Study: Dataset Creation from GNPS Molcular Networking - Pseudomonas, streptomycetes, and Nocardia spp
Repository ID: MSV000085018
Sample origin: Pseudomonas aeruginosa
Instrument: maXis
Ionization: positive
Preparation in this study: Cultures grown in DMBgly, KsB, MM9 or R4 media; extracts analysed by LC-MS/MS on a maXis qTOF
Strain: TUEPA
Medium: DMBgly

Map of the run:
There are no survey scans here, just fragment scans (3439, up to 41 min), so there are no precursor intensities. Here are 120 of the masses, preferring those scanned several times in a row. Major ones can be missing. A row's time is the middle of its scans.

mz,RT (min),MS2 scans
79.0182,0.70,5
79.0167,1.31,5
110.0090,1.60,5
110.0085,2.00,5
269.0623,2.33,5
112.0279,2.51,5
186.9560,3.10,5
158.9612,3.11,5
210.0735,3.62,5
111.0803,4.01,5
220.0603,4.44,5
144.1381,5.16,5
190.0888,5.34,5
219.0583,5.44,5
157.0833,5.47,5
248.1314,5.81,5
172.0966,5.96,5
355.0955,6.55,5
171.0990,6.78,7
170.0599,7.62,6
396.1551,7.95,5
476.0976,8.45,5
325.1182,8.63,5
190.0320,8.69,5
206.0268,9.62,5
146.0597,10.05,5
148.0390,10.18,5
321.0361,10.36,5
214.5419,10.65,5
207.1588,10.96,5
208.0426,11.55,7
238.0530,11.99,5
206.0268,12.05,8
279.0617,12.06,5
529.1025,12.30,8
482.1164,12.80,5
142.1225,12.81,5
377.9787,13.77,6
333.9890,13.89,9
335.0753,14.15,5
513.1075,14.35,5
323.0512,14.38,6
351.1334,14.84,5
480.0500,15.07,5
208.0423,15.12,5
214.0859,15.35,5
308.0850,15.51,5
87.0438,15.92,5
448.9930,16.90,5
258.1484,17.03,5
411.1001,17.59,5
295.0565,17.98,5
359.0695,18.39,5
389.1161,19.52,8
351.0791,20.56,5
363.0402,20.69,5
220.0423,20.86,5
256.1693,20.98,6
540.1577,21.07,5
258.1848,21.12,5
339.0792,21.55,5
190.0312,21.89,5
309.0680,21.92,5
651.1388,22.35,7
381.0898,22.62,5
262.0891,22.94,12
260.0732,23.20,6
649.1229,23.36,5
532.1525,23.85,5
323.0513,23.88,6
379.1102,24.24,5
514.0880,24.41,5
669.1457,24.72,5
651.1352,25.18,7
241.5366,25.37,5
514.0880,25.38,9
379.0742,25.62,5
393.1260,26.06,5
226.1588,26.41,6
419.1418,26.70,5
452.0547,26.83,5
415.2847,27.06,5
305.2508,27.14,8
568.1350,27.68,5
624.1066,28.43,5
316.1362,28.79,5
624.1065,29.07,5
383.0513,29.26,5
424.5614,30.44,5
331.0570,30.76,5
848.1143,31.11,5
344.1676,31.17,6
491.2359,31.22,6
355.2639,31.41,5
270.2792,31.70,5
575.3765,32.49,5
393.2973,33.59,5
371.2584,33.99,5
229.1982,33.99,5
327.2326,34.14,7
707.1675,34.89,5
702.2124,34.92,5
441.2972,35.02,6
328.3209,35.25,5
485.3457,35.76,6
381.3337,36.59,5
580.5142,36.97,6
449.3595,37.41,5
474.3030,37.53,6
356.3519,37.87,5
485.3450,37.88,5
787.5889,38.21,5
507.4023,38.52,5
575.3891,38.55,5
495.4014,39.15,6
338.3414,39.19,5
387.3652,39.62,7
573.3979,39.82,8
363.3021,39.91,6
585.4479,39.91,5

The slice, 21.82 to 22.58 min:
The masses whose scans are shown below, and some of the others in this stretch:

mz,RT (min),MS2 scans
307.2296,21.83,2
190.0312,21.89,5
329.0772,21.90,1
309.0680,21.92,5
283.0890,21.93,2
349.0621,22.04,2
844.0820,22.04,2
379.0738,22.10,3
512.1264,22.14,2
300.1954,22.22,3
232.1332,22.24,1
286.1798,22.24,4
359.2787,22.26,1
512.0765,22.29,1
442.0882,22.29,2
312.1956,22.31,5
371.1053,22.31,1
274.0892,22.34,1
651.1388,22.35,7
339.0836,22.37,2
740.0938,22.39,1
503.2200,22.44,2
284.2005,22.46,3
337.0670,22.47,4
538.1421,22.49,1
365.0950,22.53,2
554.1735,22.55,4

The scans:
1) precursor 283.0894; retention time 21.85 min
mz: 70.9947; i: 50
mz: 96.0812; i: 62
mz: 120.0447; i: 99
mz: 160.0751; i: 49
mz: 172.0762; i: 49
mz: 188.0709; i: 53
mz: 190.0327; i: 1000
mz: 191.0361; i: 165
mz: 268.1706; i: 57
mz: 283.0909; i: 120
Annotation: Candidate ion formulas, none certain: C16H15N2OS+ 0.89. Top candidate: [M+H]+ of C16H14N2OS. Assuming C16H15N2OS+: assigned product ions: 172.0762 C11H10NO+, 160.0751 C10H10NO+, 120.0447 C7H6NO+, 96.0812 C6H10N+, 70.9947 C3H3S+.

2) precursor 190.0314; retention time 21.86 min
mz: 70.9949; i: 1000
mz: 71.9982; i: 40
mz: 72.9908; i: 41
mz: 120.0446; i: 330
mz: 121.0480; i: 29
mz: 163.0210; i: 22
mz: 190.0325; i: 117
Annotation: Tentatively Aeruginol, OCc1csc(-c2ccccc2O)n1 or a related isomer (C10H9NO2S, [M+H-H2O]+).
Peak assignments: 70.9949: C3H3S+; 120.0446: C7H6NO+
Possible structures for C10H9NO2S [M+H-H2O]+ (probability): Aeruginol, OCc1csc(-c2ccccc2O)n1: 0.49; something else: 0.51

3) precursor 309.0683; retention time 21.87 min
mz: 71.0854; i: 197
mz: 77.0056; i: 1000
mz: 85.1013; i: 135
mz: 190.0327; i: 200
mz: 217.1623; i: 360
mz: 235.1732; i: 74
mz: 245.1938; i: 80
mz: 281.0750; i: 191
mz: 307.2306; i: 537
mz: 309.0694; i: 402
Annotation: Tentative composition C17H13N2O2S+. Another ion of the same compound would help confirm this.
Peak assignments: 77.0056: C2H5OS+; 281.0750: C16H13N2OS+; 309.0694: C17H13N2O2S+ precursor

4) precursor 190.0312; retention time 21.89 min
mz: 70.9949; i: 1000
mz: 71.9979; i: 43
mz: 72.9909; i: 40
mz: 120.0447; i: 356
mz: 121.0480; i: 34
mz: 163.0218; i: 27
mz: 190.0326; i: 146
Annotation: Tentatively Aeruginol, OCc1csc(-c2ccccc2O)n1 or a related isomer (C10H9NO2S, [M+H-H2O]+).
Peak assignments: 70.9949: C3H3S+; 120.0447: C7H6NO+
Possible structures for C10H9NO2S [M+H-H2O]+ (probability): Aeruginol, OCc1csc(-c2ccccc2O)n1: 0.49; something else: 0.51

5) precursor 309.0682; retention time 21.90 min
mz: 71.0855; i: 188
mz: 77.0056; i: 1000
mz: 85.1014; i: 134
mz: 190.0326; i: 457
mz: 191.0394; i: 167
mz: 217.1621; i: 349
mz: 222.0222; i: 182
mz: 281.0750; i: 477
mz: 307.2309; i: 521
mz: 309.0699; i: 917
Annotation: Mass differences fit CO to 281.0750. Small ions: 85.1014 C6H13+, 71.0855 C5H11+.

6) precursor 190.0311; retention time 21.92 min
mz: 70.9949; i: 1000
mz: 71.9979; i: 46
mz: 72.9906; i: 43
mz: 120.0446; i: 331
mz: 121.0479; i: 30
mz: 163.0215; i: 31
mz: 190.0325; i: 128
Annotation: Tentatively Aeruginol, OCc1csc(-c2ccccc2O)n1 or a related isomer (C10H9NO2S, [M+H-H2O]+).
Peak assignments: 70.9949: C3H3S+; 120.0446: C7H6NO+
Possible structures for C10H9NO2S [M+H-H2O]+ (probability): Aeruginol, OCc1csc(-c2ccccc2O)n1: 0.49; something else: 0.51

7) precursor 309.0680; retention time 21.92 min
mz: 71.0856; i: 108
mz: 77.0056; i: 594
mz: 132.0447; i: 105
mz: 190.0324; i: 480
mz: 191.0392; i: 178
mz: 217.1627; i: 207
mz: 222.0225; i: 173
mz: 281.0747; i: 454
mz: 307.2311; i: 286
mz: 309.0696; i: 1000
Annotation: Mass differences fit CO to 281.0747. Small ions: 71.0856 C5H11+.

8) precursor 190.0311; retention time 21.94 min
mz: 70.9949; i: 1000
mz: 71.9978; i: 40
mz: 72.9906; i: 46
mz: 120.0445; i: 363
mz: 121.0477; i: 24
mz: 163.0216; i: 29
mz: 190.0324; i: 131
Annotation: Tentatively Aeruginol, OCc1csc(-c2ccccc2O)n1 or a related isomer (C10H9NO2S, [M+H-H2O]+).
Peak assignments: 70.9949: C3H3S+; 120.0445: C7H6NO+
Possible structures for C10H9NO2S [M+H-H2O]+ (probability): Aeruginol, OCc1csc(-c2ccccc2O)n1: 0.49; something else: 0.51

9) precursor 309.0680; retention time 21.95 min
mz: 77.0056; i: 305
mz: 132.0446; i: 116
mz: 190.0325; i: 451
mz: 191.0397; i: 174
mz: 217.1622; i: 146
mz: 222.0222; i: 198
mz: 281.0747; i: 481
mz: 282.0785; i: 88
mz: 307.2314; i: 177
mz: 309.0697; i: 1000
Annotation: Mass differences fit CO to 281.0747. Candidate ion formulas, none certain: C17H13N2O2S+ 0.33.

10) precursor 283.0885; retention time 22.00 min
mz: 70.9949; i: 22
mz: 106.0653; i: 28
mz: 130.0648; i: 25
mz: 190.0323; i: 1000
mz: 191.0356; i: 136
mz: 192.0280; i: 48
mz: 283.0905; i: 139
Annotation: Candidate ion formulas, none certain: C16H15N2OS+ 0.22.

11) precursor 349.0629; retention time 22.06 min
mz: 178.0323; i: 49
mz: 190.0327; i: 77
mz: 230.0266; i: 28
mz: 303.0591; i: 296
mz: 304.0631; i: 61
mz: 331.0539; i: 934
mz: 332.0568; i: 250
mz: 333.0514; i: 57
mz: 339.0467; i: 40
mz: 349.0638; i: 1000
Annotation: Mass differences fit H2O to 331.0539, CH2O2 to 303.0591. Candidate ion formulas, none certain: C13H14N2NaO8+ 0.77. Top candidate: [M+Na]+ of C13H14N2O8. Assuming C13H14N2NaO8+: assigned ions: 331.0539 C13H12N2NaO7+, 303.0591 C12H12N2NaO6+, 178.0323 C3H9NNaO6+.

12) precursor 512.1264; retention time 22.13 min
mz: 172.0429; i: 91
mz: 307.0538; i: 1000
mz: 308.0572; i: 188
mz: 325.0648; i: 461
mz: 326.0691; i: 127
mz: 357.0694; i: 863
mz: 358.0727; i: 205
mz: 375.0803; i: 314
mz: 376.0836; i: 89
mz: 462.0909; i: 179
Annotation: Candidate ion formulas, none certain: C28H22N3O5S+ 0.19.

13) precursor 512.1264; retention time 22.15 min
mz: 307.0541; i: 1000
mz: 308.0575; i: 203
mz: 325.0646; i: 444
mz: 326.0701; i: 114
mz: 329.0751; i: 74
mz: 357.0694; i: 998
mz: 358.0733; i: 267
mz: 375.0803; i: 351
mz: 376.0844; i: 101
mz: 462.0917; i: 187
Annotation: Candidate ion formulas, none certain: C28H22N3O5S+ 0.19.

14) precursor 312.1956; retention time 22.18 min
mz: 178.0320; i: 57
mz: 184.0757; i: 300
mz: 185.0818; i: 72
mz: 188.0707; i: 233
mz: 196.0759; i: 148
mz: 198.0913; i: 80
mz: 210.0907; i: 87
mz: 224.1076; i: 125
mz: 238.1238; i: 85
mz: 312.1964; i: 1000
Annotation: Ion C20H26NO2+; neutral C20H25NO2, RDBE 9; structure open.
Peak assignments: 184.0757: C12H10NO+; 188.0707: C11H10NO2+; 196.0759: C13H10NO+; 198.0913: C13H12NO+; 210.0907: C14H12NO+; 224.1076: C15H14NO+; 238.1238: C16H16NO+; 312.1964: C20H26NO2+ precursor

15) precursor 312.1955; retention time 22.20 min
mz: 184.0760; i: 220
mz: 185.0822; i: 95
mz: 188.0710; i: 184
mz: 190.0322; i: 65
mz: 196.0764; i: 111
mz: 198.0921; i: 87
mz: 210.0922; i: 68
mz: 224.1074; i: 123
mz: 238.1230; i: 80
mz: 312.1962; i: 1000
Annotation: C20H26NO2+ fits the precursor's mass; [M+H]+ of C20H25NO2. Structure not assigned.
Peak assignments: 184.0760: C12H10NO+; 188.0710: C11H10NO2+; 196.0764: C13H10NO+; 198.0921: C13H12NO+; 210.0922: C14H12NO+; 224.1074: C15H14NO+; 238.1230: C16H16NO+; 312.1962: C20H26NO2+ precursor

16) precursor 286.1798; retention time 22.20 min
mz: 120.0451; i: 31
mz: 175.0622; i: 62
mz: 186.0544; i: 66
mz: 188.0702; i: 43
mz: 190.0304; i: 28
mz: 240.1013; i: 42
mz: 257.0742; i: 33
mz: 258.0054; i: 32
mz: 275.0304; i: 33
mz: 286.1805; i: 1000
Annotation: Ion C18H24NO2+, likely [M+H]+ of C18H23NO2; structure open.

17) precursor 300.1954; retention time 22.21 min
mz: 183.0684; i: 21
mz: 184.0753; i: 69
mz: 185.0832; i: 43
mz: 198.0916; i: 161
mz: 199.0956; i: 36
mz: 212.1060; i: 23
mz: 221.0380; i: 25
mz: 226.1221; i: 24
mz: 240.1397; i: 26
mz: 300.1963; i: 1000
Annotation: Candidate ion formulas, none certain: C19H26NO2+ 0.91. Top candidate: [M+H]+ of C19H25NO2. Assuming C19H26NO2+: assigned product ions: 226.1221 C15H16NO+, 198.0916 C13H12NO+, 184.0753 C12H10NO+.

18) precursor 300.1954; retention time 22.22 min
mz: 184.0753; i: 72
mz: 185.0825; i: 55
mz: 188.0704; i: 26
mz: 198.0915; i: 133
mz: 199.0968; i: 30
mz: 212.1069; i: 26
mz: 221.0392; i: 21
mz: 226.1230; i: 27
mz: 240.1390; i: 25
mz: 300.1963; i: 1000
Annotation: No confident match or formula.

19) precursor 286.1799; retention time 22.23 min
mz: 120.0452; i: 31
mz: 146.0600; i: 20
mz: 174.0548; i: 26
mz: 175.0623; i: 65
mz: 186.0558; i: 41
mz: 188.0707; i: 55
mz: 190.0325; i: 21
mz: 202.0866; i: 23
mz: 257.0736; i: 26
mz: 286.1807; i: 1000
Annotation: Ion C18H24NO2+, likely [M+H]+ of C18H23NO2; structure open.
Peak assignments: 120.0452: C7H6NO+; 146.0600: C9H8NO+; 174.0548: C10H8NO2+; 175.0623: C10H9NO2+•; 186.0558: C11H8NO2+; 188.0707: C11H10NO2+; 202.0866: C12H12NO2+; 286.1807: C18H24NO2+ precursor
Possible structures for C18H23NO2 [M+H]+ (probability): 1-hydroxy-2-(non-1-en-1-yl)quinolin-4-one, CCCCCCCC=Cc1cc(=O)c2ccccc2n1O: 0.38; 1-hydroxy-2-[(E)-non-2-enyl]quinolin-4-one, CCCCCCC=CCc1cc(=O)c2ccccc2n1O: 0.07; 3-(3-cyclohexylpropyl)-4-hydroxy-1H-quinolin-2-one, O=c1[nH]c2ccccc2c(O)c1CCCC1CCCCC1: 0.04; something else: 0.51

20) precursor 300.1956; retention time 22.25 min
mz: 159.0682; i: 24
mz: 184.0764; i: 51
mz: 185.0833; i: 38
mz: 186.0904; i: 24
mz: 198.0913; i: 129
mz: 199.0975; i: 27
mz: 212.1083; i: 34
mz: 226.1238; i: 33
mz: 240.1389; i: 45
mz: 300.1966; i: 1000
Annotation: Best formula C19H25NO2 as [M+H]+; not identified further.
Peak assignments: 159.0682: C10H9NO+•; 184.0764: C12H10NO+; 185.0833: C12H11NO+•; 198.0913: C13H12NO+; 226.1238: C15H16NO+; 240.1389: C16H18NO+; 300.1966: C19H26NO2+ precursor

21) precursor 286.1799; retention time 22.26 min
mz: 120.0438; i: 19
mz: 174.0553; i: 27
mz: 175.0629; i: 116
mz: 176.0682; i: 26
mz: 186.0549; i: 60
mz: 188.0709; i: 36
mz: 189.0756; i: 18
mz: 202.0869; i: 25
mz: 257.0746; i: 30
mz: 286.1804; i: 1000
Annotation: Ion C18H24NO2+, likely [M+H]+ of C18H23NO2; structure open.
Peak assignments: 120.0438: C7H6NO+; 174.0553: C10H8NO2+; 175.0629: C10H9NO2+•; 186.0549: C11H8NO2+; 188.0709: C11H10NO2+; 202.0869: C12H12NO2+; 286.1804: C18H24NO2+ precursor
Possible structures for C18H23NO2 [M+H]+ (probability): 1-hydroxy-2-(non-1-en-1-yl)quinolin-4-one, CCCCCCCC=Cc1cc(=O)c2ccccc2n1O: 0.27; 3-(3-cyclohexylpropyl)-4-hydroxy-1H-quinolin-2-one, O=c1[nH]c2ccccc2c(O)c1CCCC1CCCCC1: 0.06; 1-hydroxy-2-[(E)-non-2-enyl]quinolin-4-one, CCCCCCC=CCc1cc(=O)c2ccccc2n1O: 0.06; something else: 0.61

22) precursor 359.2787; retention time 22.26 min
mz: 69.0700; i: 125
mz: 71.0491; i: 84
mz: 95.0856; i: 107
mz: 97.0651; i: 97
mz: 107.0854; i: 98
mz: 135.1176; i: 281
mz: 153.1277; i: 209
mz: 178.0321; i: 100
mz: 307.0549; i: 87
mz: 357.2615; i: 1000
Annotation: Tentative composition C20H39O5+.

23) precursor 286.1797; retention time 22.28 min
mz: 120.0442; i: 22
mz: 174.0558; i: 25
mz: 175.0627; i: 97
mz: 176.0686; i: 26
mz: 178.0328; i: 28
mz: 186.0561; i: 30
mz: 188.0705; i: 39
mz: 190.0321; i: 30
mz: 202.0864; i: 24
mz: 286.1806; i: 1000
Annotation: Ion C18H24NO2+, likely [M+H]+ of C18H23NO2; structure open.
Peak assignments: 120.0442: C7H6NO+; 174.0558: C10H8NO2+; 175.0627: C10H9NO2+•; 186.0561: C11H8NO2+; 188.0705: C11H10NO2+; 202.0864: C12H12NO2+; 286.1806: C18H24NO2+ precursor
Possible structures for C18H23NO2 [M+H]+ (probability): 1-hydroxy-2-(non-1-en-1-yl)quinolin-4-one, CCCCCCCC=Cc1cc(=O)c2ccccc2n1O: 0.31; 1-hydroxy-2-[(E)-non-2-enyl]quinolin-4-one, CCCCCCC=CCc1cc(=O)c2ccccc2n1O: 0.13; 3-(3-cyclohexylpropyl)-4-hydroxy-1H-quinolin-2-one, O=c1[nH]c2ccccc2c(O)c1CCCC1CCCCC1: 0.03; something else: 0.53

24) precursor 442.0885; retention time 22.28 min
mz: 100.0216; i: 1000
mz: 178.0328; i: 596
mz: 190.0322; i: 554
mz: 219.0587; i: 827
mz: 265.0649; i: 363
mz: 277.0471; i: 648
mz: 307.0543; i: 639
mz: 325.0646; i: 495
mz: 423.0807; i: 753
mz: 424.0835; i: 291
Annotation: Tentative composition C21H20N3O4S2+.
Peak assignments: 100.0216: C4H6NS+; 178.0328: C9H8NOS+; 219.0587: C11H11N2OS+; 277.0471: C13H13N2OS2+; 307.0543: C17H11N2O2S+; 325.0646: C17H13N2O3S+

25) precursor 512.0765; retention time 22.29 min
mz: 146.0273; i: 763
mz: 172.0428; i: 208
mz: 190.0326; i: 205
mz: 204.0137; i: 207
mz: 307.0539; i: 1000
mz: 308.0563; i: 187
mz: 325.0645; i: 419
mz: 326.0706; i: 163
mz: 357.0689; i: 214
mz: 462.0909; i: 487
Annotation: No annotation.

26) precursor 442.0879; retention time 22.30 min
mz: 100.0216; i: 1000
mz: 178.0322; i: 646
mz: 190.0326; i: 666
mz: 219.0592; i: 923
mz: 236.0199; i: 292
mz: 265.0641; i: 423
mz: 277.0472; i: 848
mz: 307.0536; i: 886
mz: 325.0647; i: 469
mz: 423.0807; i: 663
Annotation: Tentative composition C21H20N3O4S2+.
Peak assignments: 100.0216: C4H6NS+; 178.0322: C9H8NOS+; 219.0592: C11H11N2OS+; 236.0199: C11H10NOS2+; 277.0472: C13H13N2OS2+; 307.0536: C17H11N2O2S+; 325.0647: C17H13N2O3S+

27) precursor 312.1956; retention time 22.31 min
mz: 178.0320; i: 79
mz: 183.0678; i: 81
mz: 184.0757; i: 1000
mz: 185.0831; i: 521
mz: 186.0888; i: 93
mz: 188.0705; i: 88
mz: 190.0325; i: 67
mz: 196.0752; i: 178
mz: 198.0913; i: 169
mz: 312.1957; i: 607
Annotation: Level 4: C20H25NO2 | [M+H]+.
Peak assignments: 184.0757: C12H10NO+; 185.0831: C12H11NO+•; 188.0705: C11H10NO2+; 196.0752: C13H10NO+; 198.0913: C13H12NO+; 312.1957: C20H26NO2+ precursor

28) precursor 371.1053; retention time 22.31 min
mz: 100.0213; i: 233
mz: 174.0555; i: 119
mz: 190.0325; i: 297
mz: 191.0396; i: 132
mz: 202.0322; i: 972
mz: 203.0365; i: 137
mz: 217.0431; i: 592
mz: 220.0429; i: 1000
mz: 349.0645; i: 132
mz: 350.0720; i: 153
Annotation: Tentative composition C19H19N2O4S+.
Peak assignments: 100.0213: C4H6NS+; 174.0555: C10H8NO2+; 191.0396: C10H9NOS+•; 202.0322: C11H8NOS+; 217.0431: C11H9N2OS+; 220.0429: C11H10NO2S+

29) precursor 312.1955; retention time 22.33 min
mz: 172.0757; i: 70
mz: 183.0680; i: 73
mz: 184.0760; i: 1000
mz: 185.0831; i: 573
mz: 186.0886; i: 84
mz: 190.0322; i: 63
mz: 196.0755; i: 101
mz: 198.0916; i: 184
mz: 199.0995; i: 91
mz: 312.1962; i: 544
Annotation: C20H26NO2+ fits the precursor's mass; [M+H]+ of C20H25NO2. Structure not assigned.
Peak assignments: 172.0757: C11H10NO+; 184.0760: C12H10NO+; 185.0831: C12H11NO+•; 196.0755: C13H10NO+; 198.0916: C13H12NO+; 312.1962: C20H26NO2+ precursor

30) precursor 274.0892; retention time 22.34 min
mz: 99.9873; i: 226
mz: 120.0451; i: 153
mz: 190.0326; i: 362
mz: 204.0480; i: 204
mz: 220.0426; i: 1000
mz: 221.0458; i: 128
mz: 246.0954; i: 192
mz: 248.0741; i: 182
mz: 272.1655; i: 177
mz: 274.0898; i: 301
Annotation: Ion C15H16NO2S+, likely [M+H]+ of C15H15NO2S; structure open.
Peak assignments: 120.0451: C7H6NO+; 204.0480: C11H10NOS+; 220.0426: C11H10NO2S+; 246.0954: C14H16NOS+; 248.0741: C13H14NO2S+; 274.0898: C15H16NO2S+ precursor

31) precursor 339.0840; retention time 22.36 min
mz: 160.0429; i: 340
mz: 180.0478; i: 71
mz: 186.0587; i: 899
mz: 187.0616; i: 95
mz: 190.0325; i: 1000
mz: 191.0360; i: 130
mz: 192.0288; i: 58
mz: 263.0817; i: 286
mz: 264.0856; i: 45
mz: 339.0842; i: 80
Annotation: [M+H]+ of C15H18N2O3S2. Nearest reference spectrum Pyochelin Methyl Ester, COC(=O)C1CSC(C2CSC(c3ccccc3O)=N2)N1C; the fit is partial, so an isomer is as likely.
Peak assignments: 160.0429: C6H10NO2S+; 180.0478: C9H10NOS+; 186.0587: C8H12NO2S+; 339.0842: C15H19N2O3S2+ precursor

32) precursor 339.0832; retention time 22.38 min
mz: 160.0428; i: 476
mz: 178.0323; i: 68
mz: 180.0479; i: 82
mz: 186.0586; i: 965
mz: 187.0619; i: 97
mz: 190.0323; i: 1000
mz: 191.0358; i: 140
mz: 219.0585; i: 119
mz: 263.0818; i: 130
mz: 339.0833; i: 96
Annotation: Level 3: C15H18N2O3S2 | [M+H]+ | Pyochelin Methyl Ester or isomer | C(=O)(OC)C1CSC(C2CSC(c3ccccc3O)=N2)N1C.
Peak assignments: 160.0428: C6H10NO2S+; 180.0479: C9H10NOS+; 186.0586: C8H12NO2S+; 339.0833: C15H19N2O3S2+ precursor

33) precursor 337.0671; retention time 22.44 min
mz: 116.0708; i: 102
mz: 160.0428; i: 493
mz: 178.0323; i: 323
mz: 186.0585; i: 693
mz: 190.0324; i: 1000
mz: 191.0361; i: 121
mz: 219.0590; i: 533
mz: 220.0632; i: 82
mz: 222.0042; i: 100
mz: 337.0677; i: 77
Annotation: Ion C15H17N2O3S2+, likely [M+H]+ of C15H16N2O3S2; structure open.
Peak assignments: 116.0708: C5H10NO2+; 160.0428: C6H10NO2S+; 178.0323: C9H8NOS+; 186.0585: C8H12NO2S+; 219.0590: C11H11N2OS+; 222.0042: C10H8NOS2+; 337.0677: C15H17N2O3S2+ precursor

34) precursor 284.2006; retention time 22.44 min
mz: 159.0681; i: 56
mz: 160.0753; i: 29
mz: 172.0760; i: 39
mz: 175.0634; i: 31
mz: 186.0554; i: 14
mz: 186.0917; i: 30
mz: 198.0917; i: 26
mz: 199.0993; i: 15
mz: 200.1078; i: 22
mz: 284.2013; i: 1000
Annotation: Ion C19H26NO+, likely [M+H]+ of C19H25NO; structure open. Likely class: Quinolines and derivatives.
Peak assignments: 159.0681: C10H9NO+•; 160.0753: C10H10NO+; 172.0760: C11H10NO+; 186.0917: C12H12NO+; 198.0917: C13H12NO+; 199.0993: C13H13NO+•; 200.1078: C13H14NO+; 284.2013: C19H26NO+ precursor
Possible structures for C19H25NO [M+H]+ (probability): CCCCCCCC=CCc1cc(=O)c2ccccc2[nH]1 (in silico): 0.10; something else: 0.90

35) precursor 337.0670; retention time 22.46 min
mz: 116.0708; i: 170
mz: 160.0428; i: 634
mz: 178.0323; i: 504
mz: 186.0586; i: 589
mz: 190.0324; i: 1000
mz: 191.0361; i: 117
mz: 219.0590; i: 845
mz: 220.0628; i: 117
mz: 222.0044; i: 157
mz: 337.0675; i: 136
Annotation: Ion C15H17N2O3S2+, likely [M+H]+ of C15H16N2O3S2; structure open.
Peak assignments: 116.0708: C5H10NO2+; 160.0428: C6H10NO2S+; 178.0323: C9H8NOS+; 186.0586: C8H12NO2S+; 219.0590: C11H11N2OS+; 222.0044: C10H8NOS2+; 337.0675: C15H17N2O3S2+ precursor

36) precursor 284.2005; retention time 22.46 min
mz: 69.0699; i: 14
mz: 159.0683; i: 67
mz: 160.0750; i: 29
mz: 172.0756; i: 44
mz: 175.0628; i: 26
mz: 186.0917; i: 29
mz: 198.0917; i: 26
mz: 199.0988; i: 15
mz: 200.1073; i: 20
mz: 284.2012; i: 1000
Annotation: Ion C19H26NO+, likely [M+H]+ of C19H25NO; structure open.
Peak assignments: 69.0699: C5H9+; 159.0683: C10H9NO+•; 160.0750: C10H10NO+; 172.0756: C11H10NO+; 186.0917: C12H12NO+; 198.0917: C13H12NO+; 199.0988: C13H13NO+•; 200.1073: C13H14NO+; 284.2012: C19H26NO+ precursor
Possible structures for C19H25NO [M+H]+ (probability): CCCCCCCC=CCc1cc(=O)c2ccccc2[nH]1 (in silico): 0.10; something else: 0.90

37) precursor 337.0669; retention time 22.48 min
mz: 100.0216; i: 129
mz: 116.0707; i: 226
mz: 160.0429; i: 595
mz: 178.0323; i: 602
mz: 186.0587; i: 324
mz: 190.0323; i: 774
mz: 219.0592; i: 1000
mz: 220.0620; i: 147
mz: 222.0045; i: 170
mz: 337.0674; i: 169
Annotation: Ion C15H17N2O3S2+, likely [M+H]+ of C15H16N2O3S2; structure open.
Peak assignments: 100.0216: C4H6NS+; 116.0707: C5H10NO2+; 160.0429: C6H10NO2S+; 178.0323: C9H8NOS+; 186.0587: C8H12NO2S+; 219.0592: C11H11N2OS+; 222.0045: C10H8NOS2+; 337.0674: C15H17N2O3S2+ precursor

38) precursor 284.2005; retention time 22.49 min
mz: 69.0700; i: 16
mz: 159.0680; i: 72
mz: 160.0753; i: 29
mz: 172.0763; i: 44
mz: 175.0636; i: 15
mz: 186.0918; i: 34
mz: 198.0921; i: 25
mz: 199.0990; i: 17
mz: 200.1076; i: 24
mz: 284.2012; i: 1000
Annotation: Ion C19H26NO+, likely [M+H]+ of C19H25NO; structure open. Likely class: Quinolines and derivatives.
Peak assignments: 69.0700: C5H9+; 159.0680: C10H9NO+•; 160.0753: C10H10NO+; 172.0763: C11H10NO+; 186.0918: C12H12NO+; 198.0921: C13H12NO+; 199.0990: C13H13NO+•; 200.1076: C13H14NO+; 284.2012: C19H26NO+ precursor
Possible structures for C19H25NO [M+H]+ (probability): CCCCCCCC=CCc1cc(=O)c2ccccc2[nH]1 (in silico): 0.10; something else: 0.90

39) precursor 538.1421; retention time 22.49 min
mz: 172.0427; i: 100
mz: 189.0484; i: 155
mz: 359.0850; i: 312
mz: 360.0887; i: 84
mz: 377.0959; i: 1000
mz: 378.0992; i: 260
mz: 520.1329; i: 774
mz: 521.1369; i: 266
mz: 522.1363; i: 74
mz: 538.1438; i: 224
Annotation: Mass differences fit H2O to 520.1329.

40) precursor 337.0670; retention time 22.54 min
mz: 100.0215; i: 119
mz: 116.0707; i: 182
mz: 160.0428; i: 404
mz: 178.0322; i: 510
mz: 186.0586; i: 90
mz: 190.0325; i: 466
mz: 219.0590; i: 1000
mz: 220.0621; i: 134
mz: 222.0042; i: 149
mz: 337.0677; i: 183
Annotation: Ion C15H17N2O3S2+, likely [M+H]+ of C15H16N2O3S2; structure open.
Peak assignments: 100.0215: C4H6NS+; 116.0707: C5H10NO2+; 160.0428: C6H10NO2S+; 178.0322: C9H8NOS+; 186.0586: C8H12NO2S+; 219.0590: C11H11N2OS+; 222.0042: C10H8NOS2+; 337.0677: C15H17N2O3S2+ precursor

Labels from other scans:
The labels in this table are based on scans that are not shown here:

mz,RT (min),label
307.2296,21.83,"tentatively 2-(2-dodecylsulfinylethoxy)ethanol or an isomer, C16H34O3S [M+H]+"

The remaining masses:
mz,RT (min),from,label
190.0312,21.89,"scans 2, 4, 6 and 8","tentatively Aeruginol or an isomer, C10H9NO2S [M+H-H2O]+"
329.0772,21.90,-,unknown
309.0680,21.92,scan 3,tentatively C17H13N2O2S+
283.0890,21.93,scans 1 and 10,unknown
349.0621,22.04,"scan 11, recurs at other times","unknown (perhaps background, or a peak's tail)"
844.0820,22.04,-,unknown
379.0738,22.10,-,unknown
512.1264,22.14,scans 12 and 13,unknown
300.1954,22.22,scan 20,probably C19H25NO2 [M+H]+
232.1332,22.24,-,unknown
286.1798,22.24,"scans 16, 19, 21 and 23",probably C18H23NO2 [M+H]+
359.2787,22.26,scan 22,tentatively C20H39O5+
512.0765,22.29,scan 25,unknown
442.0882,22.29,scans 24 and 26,tentatively C21H20N3O4S2+
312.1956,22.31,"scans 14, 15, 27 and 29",probably C20H25NO2 [M+H]+
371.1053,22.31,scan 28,tentatively C19H19N2O4S+
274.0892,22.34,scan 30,probably C15H15NO2S [M+H]+
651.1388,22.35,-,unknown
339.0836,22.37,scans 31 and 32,"tentatively Pyochelin Methyl Ester or an isomer, C15H18N2O3S2 [M+H]+"
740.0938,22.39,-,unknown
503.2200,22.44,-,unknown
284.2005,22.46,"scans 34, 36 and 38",probably C19H25NO [M+H]+
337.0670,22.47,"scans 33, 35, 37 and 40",probably C15H16N2O3S2 [M+H]+
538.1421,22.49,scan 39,unknown
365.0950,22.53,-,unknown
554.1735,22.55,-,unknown